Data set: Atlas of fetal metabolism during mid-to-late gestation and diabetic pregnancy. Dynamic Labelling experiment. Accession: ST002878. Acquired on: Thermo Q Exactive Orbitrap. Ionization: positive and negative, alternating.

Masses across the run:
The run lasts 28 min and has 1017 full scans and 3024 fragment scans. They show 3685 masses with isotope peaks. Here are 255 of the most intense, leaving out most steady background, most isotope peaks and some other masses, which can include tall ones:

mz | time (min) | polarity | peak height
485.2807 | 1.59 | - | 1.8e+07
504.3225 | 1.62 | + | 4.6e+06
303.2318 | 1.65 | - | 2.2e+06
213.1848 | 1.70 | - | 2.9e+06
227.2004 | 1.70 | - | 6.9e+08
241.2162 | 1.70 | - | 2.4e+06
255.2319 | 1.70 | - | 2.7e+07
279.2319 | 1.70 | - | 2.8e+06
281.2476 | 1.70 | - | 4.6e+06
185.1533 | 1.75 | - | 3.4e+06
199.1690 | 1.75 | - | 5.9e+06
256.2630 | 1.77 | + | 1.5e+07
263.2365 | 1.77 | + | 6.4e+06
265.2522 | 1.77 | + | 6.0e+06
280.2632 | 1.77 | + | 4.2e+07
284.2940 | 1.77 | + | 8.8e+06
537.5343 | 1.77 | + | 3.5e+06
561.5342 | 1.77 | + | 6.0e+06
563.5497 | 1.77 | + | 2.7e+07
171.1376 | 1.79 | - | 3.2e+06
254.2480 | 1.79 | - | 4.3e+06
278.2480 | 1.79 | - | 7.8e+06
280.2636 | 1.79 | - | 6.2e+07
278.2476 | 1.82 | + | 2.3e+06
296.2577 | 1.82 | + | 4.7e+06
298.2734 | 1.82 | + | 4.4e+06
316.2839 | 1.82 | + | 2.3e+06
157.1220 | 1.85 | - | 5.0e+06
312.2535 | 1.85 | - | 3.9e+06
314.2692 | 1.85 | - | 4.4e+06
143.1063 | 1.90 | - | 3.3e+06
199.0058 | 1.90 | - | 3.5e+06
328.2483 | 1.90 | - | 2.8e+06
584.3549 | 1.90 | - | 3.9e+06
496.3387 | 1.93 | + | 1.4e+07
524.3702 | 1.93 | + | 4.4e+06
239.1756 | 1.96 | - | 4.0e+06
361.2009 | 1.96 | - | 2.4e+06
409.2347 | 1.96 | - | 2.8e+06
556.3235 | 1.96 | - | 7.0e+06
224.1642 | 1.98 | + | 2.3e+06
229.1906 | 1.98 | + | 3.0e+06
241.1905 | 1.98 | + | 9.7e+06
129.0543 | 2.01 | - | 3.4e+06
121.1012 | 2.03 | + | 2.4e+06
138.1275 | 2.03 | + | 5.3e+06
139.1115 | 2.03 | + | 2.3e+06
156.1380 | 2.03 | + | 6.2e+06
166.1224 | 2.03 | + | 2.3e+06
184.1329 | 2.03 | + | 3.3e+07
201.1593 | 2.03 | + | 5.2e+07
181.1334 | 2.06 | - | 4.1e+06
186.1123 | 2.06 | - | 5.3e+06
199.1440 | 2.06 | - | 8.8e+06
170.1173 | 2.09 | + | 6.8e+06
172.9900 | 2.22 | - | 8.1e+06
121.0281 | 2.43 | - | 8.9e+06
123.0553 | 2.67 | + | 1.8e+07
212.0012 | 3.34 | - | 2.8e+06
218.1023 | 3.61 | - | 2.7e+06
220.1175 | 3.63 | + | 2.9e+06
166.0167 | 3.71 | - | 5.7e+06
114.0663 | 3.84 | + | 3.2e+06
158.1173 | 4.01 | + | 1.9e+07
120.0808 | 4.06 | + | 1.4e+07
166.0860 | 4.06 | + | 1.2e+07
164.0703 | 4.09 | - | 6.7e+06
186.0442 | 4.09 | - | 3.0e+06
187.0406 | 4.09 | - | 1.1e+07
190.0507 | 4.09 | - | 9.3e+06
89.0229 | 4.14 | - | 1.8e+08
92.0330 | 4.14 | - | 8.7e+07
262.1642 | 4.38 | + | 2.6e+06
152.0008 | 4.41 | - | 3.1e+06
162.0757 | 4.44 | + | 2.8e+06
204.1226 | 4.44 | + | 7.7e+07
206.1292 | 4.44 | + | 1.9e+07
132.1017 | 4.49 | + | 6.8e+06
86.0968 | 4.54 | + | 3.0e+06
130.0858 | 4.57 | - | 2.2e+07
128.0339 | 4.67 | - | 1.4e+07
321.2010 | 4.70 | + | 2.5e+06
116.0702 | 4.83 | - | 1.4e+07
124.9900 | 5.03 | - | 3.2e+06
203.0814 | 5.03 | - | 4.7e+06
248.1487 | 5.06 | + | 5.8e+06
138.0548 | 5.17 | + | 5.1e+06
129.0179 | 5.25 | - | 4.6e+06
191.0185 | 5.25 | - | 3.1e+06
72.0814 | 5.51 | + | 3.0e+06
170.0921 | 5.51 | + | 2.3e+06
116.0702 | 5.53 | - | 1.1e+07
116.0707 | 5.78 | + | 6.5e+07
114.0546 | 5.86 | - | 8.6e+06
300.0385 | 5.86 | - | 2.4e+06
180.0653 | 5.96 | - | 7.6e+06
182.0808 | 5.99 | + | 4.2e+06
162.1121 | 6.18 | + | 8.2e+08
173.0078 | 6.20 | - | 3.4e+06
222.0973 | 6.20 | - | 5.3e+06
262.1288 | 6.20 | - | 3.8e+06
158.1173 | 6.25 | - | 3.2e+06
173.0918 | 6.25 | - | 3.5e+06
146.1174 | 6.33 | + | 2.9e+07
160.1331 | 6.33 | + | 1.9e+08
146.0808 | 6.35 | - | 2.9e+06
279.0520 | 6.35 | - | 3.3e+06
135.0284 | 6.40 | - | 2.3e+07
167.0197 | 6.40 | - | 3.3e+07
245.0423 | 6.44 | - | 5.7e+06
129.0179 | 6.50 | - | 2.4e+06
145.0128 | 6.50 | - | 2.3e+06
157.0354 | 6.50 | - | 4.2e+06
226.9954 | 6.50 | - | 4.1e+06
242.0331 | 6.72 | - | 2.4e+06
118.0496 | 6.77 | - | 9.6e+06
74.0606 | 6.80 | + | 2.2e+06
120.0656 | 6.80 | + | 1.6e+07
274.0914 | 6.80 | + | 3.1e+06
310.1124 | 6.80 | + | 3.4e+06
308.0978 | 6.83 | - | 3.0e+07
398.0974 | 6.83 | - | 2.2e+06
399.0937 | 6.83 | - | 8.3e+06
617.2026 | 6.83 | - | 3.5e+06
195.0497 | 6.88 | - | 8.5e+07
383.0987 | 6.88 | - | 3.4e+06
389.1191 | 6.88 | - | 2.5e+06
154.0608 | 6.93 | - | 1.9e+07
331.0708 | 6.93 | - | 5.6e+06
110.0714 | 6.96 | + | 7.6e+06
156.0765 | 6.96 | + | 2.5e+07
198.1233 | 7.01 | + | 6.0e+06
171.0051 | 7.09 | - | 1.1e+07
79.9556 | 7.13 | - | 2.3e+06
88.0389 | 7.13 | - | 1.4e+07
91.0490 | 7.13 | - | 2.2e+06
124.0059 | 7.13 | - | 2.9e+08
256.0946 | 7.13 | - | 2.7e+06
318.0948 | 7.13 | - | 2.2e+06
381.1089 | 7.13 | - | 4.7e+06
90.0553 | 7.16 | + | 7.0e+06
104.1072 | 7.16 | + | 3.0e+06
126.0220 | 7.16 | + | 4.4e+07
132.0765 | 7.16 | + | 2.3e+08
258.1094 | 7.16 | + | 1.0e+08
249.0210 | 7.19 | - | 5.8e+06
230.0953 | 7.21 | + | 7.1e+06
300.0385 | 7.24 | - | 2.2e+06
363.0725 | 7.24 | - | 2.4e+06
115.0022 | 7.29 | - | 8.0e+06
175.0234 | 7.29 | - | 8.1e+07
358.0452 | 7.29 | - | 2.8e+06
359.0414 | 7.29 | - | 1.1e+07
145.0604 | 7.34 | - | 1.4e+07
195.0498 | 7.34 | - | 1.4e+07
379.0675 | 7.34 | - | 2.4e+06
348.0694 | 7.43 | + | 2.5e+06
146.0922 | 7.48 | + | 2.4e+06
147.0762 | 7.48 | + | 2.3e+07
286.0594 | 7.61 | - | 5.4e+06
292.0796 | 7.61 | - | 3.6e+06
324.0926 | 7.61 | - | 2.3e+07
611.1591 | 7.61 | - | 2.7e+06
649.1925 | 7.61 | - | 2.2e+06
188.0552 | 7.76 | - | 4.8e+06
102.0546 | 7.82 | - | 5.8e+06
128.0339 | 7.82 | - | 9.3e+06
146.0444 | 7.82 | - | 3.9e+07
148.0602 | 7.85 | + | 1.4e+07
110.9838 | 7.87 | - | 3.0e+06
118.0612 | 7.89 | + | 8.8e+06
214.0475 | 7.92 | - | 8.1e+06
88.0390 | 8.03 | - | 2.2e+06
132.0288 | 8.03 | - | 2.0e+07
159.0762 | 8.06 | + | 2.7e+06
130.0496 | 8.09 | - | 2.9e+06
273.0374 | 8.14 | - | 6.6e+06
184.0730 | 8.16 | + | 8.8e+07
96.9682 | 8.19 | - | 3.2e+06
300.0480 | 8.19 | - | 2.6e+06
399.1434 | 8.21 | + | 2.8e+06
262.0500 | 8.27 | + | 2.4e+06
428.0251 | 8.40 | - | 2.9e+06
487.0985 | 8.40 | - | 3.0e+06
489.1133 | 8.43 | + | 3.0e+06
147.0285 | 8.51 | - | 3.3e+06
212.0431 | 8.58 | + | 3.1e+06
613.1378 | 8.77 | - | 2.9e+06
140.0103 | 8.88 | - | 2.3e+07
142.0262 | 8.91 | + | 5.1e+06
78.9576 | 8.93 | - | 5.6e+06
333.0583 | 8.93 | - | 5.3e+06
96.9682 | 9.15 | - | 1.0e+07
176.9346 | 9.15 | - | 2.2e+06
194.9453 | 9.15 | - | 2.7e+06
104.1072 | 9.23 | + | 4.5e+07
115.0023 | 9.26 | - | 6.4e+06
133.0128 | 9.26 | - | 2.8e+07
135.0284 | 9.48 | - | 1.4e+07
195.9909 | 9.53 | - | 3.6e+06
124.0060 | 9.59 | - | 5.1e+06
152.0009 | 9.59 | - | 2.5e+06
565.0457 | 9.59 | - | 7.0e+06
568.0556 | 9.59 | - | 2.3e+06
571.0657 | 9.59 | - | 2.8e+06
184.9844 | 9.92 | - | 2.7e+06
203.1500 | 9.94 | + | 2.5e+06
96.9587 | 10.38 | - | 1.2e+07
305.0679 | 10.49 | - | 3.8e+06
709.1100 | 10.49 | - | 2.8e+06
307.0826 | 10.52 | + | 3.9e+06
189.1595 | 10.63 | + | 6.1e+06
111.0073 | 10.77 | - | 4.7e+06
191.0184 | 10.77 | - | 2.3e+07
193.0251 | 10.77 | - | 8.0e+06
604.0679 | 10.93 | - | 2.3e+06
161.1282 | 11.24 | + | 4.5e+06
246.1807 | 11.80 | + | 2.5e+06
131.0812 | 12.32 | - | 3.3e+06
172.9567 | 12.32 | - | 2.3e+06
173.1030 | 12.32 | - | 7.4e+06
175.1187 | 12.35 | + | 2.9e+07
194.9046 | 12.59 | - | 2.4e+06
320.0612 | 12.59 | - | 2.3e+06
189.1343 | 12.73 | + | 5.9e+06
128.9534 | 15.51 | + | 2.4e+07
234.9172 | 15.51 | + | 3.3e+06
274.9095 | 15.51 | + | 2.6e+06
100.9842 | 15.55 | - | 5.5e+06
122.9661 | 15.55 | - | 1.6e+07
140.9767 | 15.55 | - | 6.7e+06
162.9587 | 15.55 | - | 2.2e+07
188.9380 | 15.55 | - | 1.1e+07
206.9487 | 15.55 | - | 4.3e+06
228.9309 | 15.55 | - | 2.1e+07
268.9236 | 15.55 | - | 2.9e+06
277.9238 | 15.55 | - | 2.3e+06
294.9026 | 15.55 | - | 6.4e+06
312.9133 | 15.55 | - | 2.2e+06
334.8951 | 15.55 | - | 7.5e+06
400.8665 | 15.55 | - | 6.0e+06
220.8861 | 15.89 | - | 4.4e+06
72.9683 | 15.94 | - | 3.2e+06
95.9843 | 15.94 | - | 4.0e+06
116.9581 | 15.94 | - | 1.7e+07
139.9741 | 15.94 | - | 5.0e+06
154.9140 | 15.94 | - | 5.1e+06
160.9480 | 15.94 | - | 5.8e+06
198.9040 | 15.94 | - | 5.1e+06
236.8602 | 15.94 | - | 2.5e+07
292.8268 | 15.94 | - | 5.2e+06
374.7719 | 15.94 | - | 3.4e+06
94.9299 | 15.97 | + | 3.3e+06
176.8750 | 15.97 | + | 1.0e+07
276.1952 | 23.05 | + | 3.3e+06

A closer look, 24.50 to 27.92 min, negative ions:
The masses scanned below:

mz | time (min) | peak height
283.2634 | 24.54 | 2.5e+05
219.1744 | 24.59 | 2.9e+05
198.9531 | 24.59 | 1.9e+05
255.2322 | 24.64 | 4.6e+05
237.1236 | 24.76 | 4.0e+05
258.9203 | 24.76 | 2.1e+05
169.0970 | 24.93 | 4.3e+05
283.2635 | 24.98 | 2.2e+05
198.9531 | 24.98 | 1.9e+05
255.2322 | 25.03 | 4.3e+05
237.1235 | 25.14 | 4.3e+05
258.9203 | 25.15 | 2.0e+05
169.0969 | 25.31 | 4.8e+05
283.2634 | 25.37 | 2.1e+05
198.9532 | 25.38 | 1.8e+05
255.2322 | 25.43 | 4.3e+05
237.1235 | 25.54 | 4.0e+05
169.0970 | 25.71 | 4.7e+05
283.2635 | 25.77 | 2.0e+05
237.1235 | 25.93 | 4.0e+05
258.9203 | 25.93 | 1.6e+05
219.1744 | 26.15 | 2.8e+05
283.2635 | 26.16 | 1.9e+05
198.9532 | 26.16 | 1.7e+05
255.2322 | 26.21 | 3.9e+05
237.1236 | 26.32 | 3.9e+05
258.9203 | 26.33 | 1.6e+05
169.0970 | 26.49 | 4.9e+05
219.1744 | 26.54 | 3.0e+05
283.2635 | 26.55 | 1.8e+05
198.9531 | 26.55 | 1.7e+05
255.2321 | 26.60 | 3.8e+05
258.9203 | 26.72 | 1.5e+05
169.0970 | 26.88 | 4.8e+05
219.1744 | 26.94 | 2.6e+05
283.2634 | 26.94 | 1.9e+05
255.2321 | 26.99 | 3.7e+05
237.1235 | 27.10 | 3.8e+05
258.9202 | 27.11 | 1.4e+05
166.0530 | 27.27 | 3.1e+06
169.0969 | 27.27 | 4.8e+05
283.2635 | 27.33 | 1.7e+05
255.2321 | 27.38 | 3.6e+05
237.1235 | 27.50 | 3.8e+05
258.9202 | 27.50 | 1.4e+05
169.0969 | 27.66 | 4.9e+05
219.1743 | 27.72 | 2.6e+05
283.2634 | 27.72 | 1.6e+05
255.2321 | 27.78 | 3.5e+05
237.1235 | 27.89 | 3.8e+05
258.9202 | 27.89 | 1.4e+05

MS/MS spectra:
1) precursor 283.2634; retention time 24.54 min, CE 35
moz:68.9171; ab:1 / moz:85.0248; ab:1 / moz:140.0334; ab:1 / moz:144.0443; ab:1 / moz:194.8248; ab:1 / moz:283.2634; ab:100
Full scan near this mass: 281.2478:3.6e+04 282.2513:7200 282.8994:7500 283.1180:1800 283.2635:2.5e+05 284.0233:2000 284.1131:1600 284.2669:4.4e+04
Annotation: Tentative composition C18H35O2-.

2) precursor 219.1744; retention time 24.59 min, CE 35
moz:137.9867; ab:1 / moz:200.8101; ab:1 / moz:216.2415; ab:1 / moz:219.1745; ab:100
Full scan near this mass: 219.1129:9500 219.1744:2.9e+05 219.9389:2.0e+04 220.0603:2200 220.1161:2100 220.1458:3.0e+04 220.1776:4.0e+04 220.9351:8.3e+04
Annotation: Tentative composition C15H23O-.

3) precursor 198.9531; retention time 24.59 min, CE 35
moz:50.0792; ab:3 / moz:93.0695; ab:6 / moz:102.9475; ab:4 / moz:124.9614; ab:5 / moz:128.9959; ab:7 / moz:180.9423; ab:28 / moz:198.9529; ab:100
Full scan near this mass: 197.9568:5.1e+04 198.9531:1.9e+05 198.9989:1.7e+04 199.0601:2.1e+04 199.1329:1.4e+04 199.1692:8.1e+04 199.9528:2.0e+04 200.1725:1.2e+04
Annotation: Likely inorganic or metal-containing ion. A better scan would help confirm this.

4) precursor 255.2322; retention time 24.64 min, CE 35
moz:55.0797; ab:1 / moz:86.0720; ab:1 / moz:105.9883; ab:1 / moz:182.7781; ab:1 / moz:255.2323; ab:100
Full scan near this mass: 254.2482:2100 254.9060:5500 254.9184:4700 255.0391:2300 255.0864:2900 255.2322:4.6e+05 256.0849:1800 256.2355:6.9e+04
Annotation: Composition C16H31O2-; not identified further.

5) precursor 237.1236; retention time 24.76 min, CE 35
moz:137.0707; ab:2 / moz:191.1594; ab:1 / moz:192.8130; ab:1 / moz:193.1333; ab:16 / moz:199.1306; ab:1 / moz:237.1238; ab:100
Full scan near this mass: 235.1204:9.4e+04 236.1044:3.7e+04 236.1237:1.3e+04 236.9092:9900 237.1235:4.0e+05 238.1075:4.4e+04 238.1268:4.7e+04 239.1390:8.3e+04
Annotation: Composition C12H17N2O3-; not identified further. A better scan would help confirm this.

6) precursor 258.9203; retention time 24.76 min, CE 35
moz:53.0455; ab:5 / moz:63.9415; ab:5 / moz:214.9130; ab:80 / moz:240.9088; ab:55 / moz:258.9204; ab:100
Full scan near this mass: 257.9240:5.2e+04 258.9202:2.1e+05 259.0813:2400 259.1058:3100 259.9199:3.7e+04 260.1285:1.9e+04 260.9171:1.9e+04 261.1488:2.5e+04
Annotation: Likely inorganic or metal-containing ion. A better scan would help confirm this.

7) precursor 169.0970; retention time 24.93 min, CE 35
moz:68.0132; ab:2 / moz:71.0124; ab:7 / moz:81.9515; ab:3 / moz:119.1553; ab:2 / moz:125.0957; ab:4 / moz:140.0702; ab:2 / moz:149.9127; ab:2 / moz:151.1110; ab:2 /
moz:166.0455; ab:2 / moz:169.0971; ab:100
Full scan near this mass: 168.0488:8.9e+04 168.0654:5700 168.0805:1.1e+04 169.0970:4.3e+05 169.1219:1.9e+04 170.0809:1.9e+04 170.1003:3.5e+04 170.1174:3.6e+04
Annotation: Composition C8H13N2O2-; not identified further. A better scan would help confirm this.

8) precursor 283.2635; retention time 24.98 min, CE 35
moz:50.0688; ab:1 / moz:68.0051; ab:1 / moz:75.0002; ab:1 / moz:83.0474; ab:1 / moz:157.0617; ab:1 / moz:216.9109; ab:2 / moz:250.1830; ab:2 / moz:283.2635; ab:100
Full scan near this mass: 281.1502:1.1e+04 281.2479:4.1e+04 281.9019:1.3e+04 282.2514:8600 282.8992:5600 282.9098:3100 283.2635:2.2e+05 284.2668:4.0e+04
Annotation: Tentative composition C18H35O2-.

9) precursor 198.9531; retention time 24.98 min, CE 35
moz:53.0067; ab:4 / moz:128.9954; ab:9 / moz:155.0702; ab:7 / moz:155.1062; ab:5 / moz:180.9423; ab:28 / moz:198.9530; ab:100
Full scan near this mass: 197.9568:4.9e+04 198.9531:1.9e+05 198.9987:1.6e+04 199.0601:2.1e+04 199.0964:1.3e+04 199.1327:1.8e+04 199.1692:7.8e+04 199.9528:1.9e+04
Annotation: Likely inorganic or metal-containing ion. A better scan would help confirm this.

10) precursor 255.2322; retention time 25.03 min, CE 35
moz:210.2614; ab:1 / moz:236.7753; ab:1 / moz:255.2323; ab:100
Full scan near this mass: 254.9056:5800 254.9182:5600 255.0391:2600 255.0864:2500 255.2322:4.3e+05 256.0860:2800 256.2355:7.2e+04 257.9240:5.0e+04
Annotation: Composition C16H31O2-; not identified further. A better scan would help confirm this.

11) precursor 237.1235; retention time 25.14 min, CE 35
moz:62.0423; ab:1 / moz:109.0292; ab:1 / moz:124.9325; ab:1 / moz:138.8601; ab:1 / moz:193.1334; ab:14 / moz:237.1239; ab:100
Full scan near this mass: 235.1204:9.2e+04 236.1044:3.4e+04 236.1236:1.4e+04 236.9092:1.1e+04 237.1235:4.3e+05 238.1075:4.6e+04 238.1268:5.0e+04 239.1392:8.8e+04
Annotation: Composition C12H17N2O3-; not identified further. A better scan would help confirm this.

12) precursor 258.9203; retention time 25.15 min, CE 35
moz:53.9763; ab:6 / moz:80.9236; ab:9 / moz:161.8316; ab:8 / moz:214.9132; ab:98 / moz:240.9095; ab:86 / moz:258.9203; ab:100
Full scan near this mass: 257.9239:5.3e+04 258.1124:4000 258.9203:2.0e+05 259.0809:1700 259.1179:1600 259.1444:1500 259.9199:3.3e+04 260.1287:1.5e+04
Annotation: Likely inorganic or metal-containing ion.

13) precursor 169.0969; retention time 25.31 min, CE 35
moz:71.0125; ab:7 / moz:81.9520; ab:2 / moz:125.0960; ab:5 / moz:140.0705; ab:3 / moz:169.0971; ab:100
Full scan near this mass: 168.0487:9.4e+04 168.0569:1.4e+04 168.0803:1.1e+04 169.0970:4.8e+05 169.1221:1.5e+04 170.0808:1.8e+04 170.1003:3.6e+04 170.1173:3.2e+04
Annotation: Tentative composition C8H13N2O2-. The call may need more than this one scan.

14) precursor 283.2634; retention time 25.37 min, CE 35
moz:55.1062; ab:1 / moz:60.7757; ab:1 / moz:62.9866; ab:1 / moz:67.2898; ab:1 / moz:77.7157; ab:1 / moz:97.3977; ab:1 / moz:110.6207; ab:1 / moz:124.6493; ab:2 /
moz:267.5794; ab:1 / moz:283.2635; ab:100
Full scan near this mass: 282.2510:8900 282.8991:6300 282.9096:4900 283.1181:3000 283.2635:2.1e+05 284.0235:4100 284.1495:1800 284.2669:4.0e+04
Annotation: Composition C18H35O2-; not identified further. A better scan would help confirm this.

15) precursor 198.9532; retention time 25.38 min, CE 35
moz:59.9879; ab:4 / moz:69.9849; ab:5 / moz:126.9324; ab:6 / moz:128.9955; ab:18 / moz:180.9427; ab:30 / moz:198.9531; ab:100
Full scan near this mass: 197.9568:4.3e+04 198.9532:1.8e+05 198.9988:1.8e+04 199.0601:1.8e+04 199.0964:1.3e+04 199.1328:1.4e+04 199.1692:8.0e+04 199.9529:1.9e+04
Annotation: Likely inorganic or metal-containing ion.

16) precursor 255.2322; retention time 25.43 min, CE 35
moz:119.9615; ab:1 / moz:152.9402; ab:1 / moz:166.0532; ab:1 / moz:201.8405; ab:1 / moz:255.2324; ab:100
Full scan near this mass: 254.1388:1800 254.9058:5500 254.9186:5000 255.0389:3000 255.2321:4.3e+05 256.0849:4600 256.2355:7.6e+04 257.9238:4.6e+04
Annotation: Composition C16H31O2-; not identified further.

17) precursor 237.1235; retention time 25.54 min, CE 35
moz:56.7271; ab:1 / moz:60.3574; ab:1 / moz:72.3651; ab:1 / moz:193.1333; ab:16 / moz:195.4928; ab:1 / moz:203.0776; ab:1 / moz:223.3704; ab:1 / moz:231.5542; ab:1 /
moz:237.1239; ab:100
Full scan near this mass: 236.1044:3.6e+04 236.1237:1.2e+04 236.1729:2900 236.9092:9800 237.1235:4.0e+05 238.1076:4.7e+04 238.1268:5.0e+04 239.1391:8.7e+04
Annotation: Tentative composition C12H17N2O3-. A better scan would help confirm this.

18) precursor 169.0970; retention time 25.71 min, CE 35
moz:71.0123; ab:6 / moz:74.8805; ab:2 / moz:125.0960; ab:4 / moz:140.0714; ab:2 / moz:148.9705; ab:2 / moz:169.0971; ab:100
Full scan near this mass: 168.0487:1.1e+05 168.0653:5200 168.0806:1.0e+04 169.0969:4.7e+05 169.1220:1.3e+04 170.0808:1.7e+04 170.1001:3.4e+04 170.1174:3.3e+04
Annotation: Composition C8H13N2O2-; not identified further. A better scan would help confirm this.

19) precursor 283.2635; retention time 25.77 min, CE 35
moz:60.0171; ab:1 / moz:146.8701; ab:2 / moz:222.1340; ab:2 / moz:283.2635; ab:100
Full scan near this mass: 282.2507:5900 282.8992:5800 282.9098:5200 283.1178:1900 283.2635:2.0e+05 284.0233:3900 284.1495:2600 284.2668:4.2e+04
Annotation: Composition C18H35O2-; not identified further.

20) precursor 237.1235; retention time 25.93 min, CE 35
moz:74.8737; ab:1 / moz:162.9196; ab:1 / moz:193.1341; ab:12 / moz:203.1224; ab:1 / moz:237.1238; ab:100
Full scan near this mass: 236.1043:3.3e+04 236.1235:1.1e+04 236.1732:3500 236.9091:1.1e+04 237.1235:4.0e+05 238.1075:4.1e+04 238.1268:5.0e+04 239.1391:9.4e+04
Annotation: Tentative composition C12H17N2O3-.
Peak assignments:
- m/z 193.1341 C11H17N2O- (CO2 lost)
- m/z 237.1238 C12H17N2O3- (precursor)

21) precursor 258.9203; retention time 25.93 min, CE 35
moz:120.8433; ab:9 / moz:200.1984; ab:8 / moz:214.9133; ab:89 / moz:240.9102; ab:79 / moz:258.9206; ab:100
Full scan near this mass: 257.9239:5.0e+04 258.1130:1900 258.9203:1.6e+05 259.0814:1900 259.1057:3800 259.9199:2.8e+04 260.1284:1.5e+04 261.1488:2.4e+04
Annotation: Likely inorganic or metal-containing ion. A better scan would help confirm this.

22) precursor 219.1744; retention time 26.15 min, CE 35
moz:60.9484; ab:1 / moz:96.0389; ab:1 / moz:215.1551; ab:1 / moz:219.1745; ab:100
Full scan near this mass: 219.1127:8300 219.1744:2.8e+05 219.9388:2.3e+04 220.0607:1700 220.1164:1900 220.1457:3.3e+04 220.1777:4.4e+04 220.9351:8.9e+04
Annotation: Tentative composition C15H23O-.

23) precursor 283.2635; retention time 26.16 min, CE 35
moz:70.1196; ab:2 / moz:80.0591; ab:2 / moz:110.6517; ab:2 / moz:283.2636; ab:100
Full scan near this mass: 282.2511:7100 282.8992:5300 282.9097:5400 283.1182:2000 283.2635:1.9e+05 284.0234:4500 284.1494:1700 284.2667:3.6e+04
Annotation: Composition C18H35O2-; not identified further. A better scan would help confirm this.

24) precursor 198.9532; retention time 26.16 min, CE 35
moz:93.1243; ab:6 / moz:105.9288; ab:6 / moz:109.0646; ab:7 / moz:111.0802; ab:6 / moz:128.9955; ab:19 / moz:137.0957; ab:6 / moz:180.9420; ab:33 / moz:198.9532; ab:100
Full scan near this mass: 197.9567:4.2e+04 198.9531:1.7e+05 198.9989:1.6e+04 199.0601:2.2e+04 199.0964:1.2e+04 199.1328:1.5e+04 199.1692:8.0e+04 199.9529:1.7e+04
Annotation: Likely inorganic or metal-containing ion. A better scan would help confirm this.

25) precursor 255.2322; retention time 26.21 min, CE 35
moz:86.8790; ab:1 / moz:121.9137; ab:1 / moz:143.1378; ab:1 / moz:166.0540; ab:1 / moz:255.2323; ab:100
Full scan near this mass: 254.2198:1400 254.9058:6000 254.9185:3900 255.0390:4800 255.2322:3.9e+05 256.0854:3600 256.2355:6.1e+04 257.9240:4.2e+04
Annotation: Composition C16H31O2-; not identified further.

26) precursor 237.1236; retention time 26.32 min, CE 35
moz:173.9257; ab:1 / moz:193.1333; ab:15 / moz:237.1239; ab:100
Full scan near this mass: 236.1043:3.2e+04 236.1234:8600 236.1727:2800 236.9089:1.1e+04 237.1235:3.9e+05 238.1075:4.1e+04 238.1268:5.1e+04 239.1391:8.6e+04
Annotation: Tentative composition C12H17N2O3-. A better scan would help confirm this.

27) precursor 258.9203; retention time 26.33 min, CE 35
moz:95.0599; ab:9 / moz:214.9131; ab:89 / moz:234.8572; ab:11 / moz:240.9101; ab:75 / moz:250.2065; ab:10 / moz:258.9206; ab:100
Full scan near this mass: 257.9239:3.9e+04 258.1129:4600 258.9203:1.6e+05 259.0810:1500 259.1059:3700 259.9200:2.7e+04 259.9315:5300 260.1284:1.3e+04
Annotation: Likely inorganic or metal-containing ion.

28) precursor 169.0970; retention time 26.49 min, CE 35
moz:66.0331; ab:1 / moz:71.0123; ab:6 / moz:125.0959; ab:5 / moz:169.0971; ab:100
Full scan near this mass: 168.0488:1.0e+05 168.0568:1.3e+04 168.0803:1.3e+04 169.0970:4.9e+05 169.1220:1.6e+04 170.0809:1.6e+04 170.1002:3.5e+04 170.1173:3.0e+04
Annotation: Tentative composition C8H13N2O2-. The call may need more than this one scan.

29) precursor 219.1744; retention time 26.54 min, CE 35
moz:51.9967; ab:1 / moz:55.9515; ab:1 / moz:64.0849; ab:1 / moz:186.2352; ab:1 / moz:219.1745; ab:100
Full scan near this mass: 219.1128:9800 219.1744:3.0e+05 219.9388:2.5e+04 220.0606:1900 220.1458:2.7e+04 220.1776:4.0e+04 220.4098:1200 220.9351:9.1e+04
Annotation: Tentative composition C15H23O-.

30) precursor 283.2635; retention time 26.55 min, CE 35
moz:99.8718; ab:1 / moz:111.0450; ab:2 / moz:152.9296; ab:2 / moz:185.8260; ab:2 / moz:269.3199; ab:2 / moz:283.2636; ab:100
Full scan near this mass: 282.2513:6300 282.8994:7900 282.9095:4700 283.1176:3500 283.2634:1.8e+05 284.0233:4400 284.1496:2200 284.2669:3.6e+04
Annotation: Composition C18H35O2-; not identified further.

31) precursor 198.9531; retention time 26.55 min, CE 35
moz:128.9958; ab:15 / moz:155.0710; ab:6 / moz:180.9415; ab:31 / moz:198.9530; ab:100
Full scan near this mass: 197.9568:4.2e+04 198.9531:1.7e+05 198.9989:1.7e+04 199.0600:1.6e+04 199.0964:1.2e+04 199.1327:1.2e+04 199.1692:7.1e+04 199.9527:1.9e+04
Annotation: Likely inorganic or metal-containing ion. A better scan would help confirm this.

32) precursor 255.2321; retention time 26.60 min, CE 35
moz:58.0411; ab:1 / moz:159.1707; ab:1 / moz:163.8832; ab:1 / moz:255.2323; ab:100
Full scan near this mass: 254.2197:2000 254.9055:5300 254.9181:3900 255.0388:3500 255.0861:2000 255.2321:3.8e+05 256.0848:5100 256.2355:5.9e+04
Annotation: Composition C16H31O2-; not identified further.

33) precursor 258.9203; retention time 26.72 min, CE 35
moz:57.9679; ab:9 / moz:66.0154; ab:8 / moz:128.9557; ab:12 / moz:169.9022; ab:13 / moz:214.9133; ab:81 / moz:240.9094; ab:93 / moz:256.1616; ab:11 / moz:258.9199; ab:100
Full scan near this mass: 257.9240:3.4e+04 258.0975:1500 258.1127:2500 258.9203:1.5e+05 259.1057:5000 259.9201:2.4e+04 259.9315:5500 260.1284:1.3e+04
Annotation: Likely inorganic or metal-containing ion.

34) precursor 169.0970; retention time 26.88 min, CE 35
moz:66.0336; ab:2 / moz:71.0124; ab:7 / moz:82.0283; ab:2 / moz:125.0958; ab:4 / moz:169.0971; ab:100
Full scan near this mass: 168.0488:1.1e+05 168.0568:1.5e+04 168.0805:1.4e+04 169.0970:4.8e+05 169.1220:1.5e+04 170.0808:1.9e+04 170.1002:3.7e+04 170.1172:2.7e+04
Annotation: Tentative composition C8H13N2O2-. The call may need more than this one scan.

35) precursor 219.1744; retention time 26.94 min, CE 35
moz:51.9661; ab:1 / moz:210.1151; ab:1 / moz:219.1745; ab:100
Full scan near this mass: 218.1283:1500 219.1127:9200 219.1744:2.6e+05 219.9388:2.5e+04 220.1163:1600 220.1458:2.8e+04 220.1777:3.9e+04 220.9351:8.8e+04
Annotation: Tentative composition C15H23O-. A better scan would help confirm this.

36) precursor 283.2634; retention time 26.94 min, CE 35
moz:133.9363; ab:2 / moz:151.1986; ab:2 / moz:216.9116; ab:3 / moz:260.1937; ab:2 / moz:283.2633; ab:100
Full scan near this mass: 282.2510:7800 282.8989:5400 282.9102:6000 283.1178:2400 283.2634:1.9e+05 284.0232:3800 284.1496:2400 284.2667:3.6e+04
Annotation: Composition C18H35O2-; not identified further.

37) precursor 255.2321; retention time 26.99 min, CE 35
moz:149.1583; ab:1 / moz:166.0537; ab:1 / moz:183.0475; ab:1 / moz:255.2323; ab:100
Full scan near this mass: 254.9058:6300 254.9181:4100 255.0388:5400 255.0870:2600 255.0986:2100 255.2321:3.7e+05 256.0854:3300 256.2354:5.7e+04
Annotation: Composition C16H31O2-; not identified further.

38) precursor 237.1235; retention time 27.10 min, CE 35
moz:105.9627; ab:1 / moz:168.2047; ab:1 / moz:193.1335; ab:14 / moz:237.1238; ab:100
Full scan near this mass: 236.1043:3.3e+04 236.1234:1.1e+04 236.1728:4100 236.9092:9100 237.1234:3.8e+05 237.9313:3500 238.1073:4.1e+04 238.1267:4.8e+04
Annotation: Tentative composition C12H17N2O3-. A better scan would help confirm this.
Peak assignments:
- m/z 193.1335 C11H17N2O- (CO2 lost)
- m/z 237.1238 C12H17N2O3- (precursor)

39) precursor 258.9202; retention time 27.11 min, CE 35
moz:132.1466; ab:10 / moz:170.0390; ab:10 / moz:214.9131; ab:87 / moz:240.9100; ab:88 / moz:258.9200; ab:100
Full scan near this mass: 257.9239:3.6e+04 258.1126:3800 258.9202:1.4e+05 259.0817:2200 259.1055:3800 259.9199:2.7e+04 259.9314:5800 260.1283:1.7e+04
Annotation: Likely inorganic or metal-containing ion.

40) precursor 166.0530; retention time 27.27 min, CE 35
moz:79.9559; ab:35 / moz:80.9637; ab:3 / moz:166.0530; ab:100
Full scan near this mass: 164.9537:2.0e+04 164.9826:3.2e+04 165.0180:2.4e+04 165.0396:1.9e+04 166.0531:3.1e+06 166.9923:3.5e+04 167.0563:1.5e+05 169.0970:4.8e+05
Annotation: Likely inorganic or metal-containing ion. A better scan would help confirm this.

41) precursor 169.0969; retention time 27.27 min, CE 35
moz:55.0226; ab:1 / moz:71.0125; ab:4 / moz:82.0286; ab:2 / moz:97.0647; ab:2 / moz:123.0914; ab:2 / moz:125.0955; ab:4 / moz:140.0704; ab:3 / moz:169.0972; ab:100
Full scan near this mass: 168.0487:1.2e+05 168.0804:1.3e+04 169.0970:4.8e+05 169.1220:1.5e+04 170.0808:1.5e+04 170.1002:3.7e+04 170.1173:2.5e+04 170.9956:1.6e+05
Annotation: Composition C8H13N2O2-; not identified further. A better scan would help confirm this.

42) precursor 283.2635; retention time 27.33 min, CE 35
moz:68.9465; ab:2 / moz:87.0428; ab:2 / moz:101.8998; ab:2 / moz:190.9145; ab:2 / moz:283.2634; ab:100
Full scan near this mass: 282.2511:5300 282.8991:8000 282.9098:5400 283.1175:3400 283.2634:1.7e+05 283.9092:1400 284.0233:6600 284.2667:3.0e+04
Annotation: Likely formula C18H36O2 ([M-H]-, ion C18H35O2-).

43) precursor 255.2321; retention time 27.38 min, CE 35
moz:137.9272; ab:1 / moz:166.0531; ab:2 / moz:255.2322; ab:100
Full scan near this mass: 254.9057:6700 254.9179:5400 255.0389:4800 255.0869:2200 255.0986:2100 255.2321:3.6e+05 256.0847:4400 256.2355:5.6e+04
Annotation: Composition C16H31O2-; not identified further. A better scan would help confirm this.

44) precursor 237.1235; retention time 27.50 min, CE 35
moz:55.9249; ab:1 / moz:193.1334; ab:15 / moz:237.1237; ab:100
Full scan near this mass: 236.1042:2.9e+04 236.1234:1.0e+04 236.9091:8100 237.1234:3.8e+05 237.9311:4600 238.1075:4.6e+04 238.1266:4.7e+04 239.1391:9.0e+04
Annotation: Tentative composition C12H17N2O3-. A better scan would help confirm this.

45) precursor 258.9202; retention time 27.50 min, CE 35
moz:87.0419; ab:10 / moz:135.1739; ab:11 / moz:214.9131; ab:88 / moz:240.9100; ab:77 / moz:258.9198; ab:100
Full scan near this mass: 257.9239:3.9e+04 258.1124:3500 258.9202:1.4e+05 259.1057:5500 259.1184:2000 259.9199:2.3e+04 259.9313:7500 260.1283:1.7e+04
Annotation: Likely inorganic or metal-containing ion.

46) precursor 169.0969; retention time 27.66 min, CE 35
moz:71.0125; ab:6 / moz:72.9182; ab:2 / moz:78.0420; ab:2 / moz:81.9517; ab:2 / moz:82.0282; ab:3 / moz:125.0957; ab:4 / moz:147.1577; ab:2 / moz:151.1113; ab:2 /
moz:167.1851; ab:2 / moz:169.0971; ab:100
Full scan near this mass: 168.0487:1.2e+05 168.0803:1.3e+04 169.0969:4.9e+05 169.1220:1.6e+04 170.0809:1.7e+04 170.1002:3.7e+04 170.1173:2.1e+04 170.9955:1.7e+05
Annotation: Tentative composition C8H13N2O2-. The call may need more than this one scan.

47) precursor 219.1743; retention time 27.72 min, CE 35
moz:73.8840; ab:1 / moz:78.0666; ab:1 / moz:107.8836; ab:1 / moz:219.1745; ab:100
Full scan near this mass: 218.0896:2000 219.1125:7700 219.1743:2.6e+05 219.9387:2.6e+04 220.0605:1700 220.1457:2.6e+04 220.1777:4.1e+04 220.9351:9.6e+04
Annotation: Tentative composition C15H23O-.

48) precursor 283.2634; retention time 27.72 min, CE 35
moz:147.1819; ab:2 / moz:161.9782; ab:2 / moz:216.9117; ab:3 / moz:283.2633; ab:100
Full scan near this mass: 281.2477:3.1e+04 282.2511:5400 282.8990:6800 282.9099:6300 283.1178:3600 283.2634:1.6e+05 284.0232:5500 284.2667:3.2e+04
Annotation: Composition C18H35O2-; not identified further.

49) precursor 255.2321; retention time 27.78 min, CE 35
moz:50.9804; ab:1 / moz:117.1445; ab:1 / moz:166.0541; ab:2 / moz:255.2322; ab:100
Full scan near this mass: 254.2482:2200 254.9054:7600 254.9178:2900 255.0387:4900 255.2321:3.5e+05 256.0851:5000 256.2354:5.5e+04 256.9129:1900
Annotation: Composition C16H31O2-; not identified further.

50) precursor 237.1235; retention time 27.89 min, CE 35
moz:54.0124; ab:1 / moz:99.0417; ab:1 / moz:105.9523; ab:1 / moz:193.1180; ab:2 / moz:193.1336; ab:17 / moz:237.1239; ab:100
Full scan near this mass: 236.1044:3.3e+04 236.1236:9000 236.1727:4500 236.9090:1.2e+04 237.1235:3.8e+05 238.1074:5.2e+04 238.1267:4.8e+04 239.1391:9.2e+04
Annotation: Composition C12H17N2O3-; not identified further. A better scan would help confirm this.
Peak assignments:
- m/z 193.1336 C11H17N2O- (CO2 lost)
- m/z 237.1239 C12H17N2O3- (precursor)

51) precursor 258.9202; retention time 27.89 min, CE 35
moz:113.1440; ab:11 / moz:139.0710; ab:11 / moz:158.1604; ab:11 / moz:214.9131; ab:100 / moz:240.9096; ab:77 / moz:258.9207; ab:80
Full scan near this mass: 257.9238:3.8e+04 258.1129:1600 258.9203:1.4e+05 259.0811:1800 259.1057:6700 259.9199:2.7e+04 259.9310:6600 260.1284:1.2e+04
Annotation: Likely inorganic or metal-containing ion.

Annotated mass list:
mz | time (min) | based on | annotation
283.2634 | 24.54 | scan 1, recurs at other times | tentatively C18H35O2- (perhaps background, or a peak's tail)
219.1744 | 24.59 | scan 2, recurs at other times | tentatively C15H23O- (perhaps background, or a peak's tail)
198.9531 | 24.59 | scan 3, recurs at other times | probably an inorganic or metal-containing ion (perhaps background, or a peak's tail)
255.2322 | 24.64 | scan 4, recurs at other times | probably C16H31O2- (perhaps background, or a peak's tail)
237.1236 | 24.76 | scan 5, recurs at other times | probably C12H17N2O3- (perhaps background, or a peak's tail)
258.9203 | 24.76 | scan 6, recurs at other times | probably an inorganic or metal-containing ion (perhaps background, or a peak's tail)
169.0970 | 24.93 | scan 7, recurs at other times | probably C8H13N2O2- (perhaps background, or a peak's tail)
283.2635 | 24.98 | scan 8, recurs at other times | tentatively C18H35O2- (perhaps background, or a peak's tail)
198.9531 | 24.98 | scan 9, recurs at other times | probably an inorganic or metal-containing ion (perhaps background, or a peak's tail)
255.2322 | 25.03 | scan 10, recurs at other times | probably C16H31O2- (perhaps background, or a peak's tail)
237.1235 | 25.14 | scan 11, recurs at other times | probably C12H17N2O3- (perhaps background, or a peak's tail)
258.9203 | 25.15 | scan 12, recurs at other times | probably an inorganic or metal-containing ion (perhaps background, or a peak's tail)
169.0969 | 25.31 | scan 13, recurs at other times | tentatively C8H13N2O2- (perhaps background, or a peak's tail)
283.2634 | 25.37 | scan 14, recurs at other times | probably C18H35O2- (perhaps background, or a peak's tail)
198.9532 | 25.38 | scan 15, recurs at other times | probably an inorganic or metal-containing ion (perhaps background, or a peak's tail)
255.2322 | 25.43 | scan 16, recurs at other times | probably C16H31O2- (perhaps background, or a peak's tail)
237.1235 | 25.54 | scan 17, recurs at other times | tentatively C12H17N2O3- (perhaps background, or a peak's tail)
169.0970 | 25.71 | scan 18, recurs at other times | probably C8H13N2O2- (perhaps background, or a peak's tail)
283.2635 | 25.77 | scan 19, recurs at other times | probably C18H35O2- (perhaps background, or a peak's tail)
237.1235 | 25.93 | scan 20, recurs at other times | tentatively C12H17N2O3- (perhaps background, or a peak's tail)
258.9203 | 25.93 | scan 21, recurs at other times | probably an inorganic or metal-containing ion (perhaps background, or a peak's tail)
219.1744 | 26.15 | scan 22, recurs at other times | tentatively C15H23O- (perhaps background, or a peak's tail)
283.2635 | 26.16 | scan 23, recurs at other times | probably C18H35O2- (perhaps background, or a peak's tail)
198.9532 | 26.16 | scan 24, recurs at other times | probably an inorganic or metal-containing ion (perhaps background, or a peak's tail)
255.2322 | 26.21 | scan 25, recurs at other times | probably C16H31O2- (perhaps background, or a peak's tail)
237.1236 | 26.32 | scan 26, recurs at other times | tentatively C12H17N2O3- (perhaps background, or a peak's tail)
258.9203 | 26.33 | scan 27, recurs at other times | probably an inorganic or metal-containing ion (perhaps background, or a peak's tail)
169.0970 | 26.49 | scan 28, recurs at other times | tentatively C8H13N2O2- (perhaps background, or a peak's tail)
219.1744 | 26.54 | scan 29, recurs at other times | tentatively C15H23O- (perhaps background, or a peak's tail)
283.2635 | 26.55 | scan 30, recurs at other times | probably C18H35O2- (perhaps background, or a peak's tail)
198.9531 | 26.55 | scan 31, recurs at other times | probably an inorganic or metal-containing ion (perhaps background, or a peak's tail)
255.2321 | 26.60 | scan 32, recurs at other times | probably C16H31O2- (perhaps background, or a peak's tail)
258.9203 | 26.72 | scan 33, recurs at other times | probably an inorganic or metal-containing ion (perhaps background, or a peak's tail)
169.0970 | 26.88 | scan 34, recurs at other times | tentatively C8H13N2O2- (perhaps background, or a peak's tail)
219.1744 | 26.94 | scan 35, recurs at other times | tentatively C15H23O- (perhaps background, or a peak's tail)
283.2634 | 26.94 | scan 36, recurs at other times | probably C18H35O2- (perhaps background, or a peak's tail)
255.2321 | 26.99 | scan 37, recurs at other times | probably C16H31O2- (perhaps background, or a peak's tail)
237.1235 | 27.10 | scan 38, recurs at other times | tentatively C12H17N2O3- (perhaps background, or a peak's tail)
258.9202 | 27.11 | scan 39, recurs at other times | probably an inorganic or metal-containing ion (perhaps background, or a peak's tail)
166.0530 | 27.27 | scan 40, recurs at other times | probably an inorganic or metal-containing ion (perhaps background, or a peak's tail)
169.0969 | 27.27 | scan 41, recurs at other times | probably C8H13N2O2- (perhaps background, or a peak's tail)
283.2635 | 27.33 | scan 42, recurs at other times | probably C18H36O2 [M-H]- (perhaps background, or a peak's tail)
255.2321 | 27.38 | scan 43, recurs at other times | probably C16H31O2- (perhaps background, or a peak's tail)
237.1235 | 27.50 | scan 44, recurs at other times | tentatively C12H17N2O3- (perhaps background, or a peak's tail)
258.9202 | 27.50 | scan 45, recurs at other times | probably an inorganic or metal-containing ion (perhaps background, or a peak's tail)
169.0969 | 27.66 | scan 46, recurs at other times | tentatively C8H13N2O2- (perhaps background, or a peak's tail)
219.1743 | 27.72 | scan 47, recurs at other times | tentatively C15H23O- (perhaps background, or a peak's tail)
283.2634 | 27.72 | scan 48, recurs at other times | probably C18H35O2- (perhaps background, or a peak's tail)
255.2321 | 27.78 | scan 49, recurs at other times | probably C16H31O2- (perhaps background, or a peak's tail)
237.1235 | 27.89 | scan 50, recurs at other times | probably C12H17N2O3- (perhaps background, or a peak's tail)
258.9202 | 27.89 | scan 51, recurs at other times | probably an inorganic or metal-containing ion (perhaps background, or a peak's tail)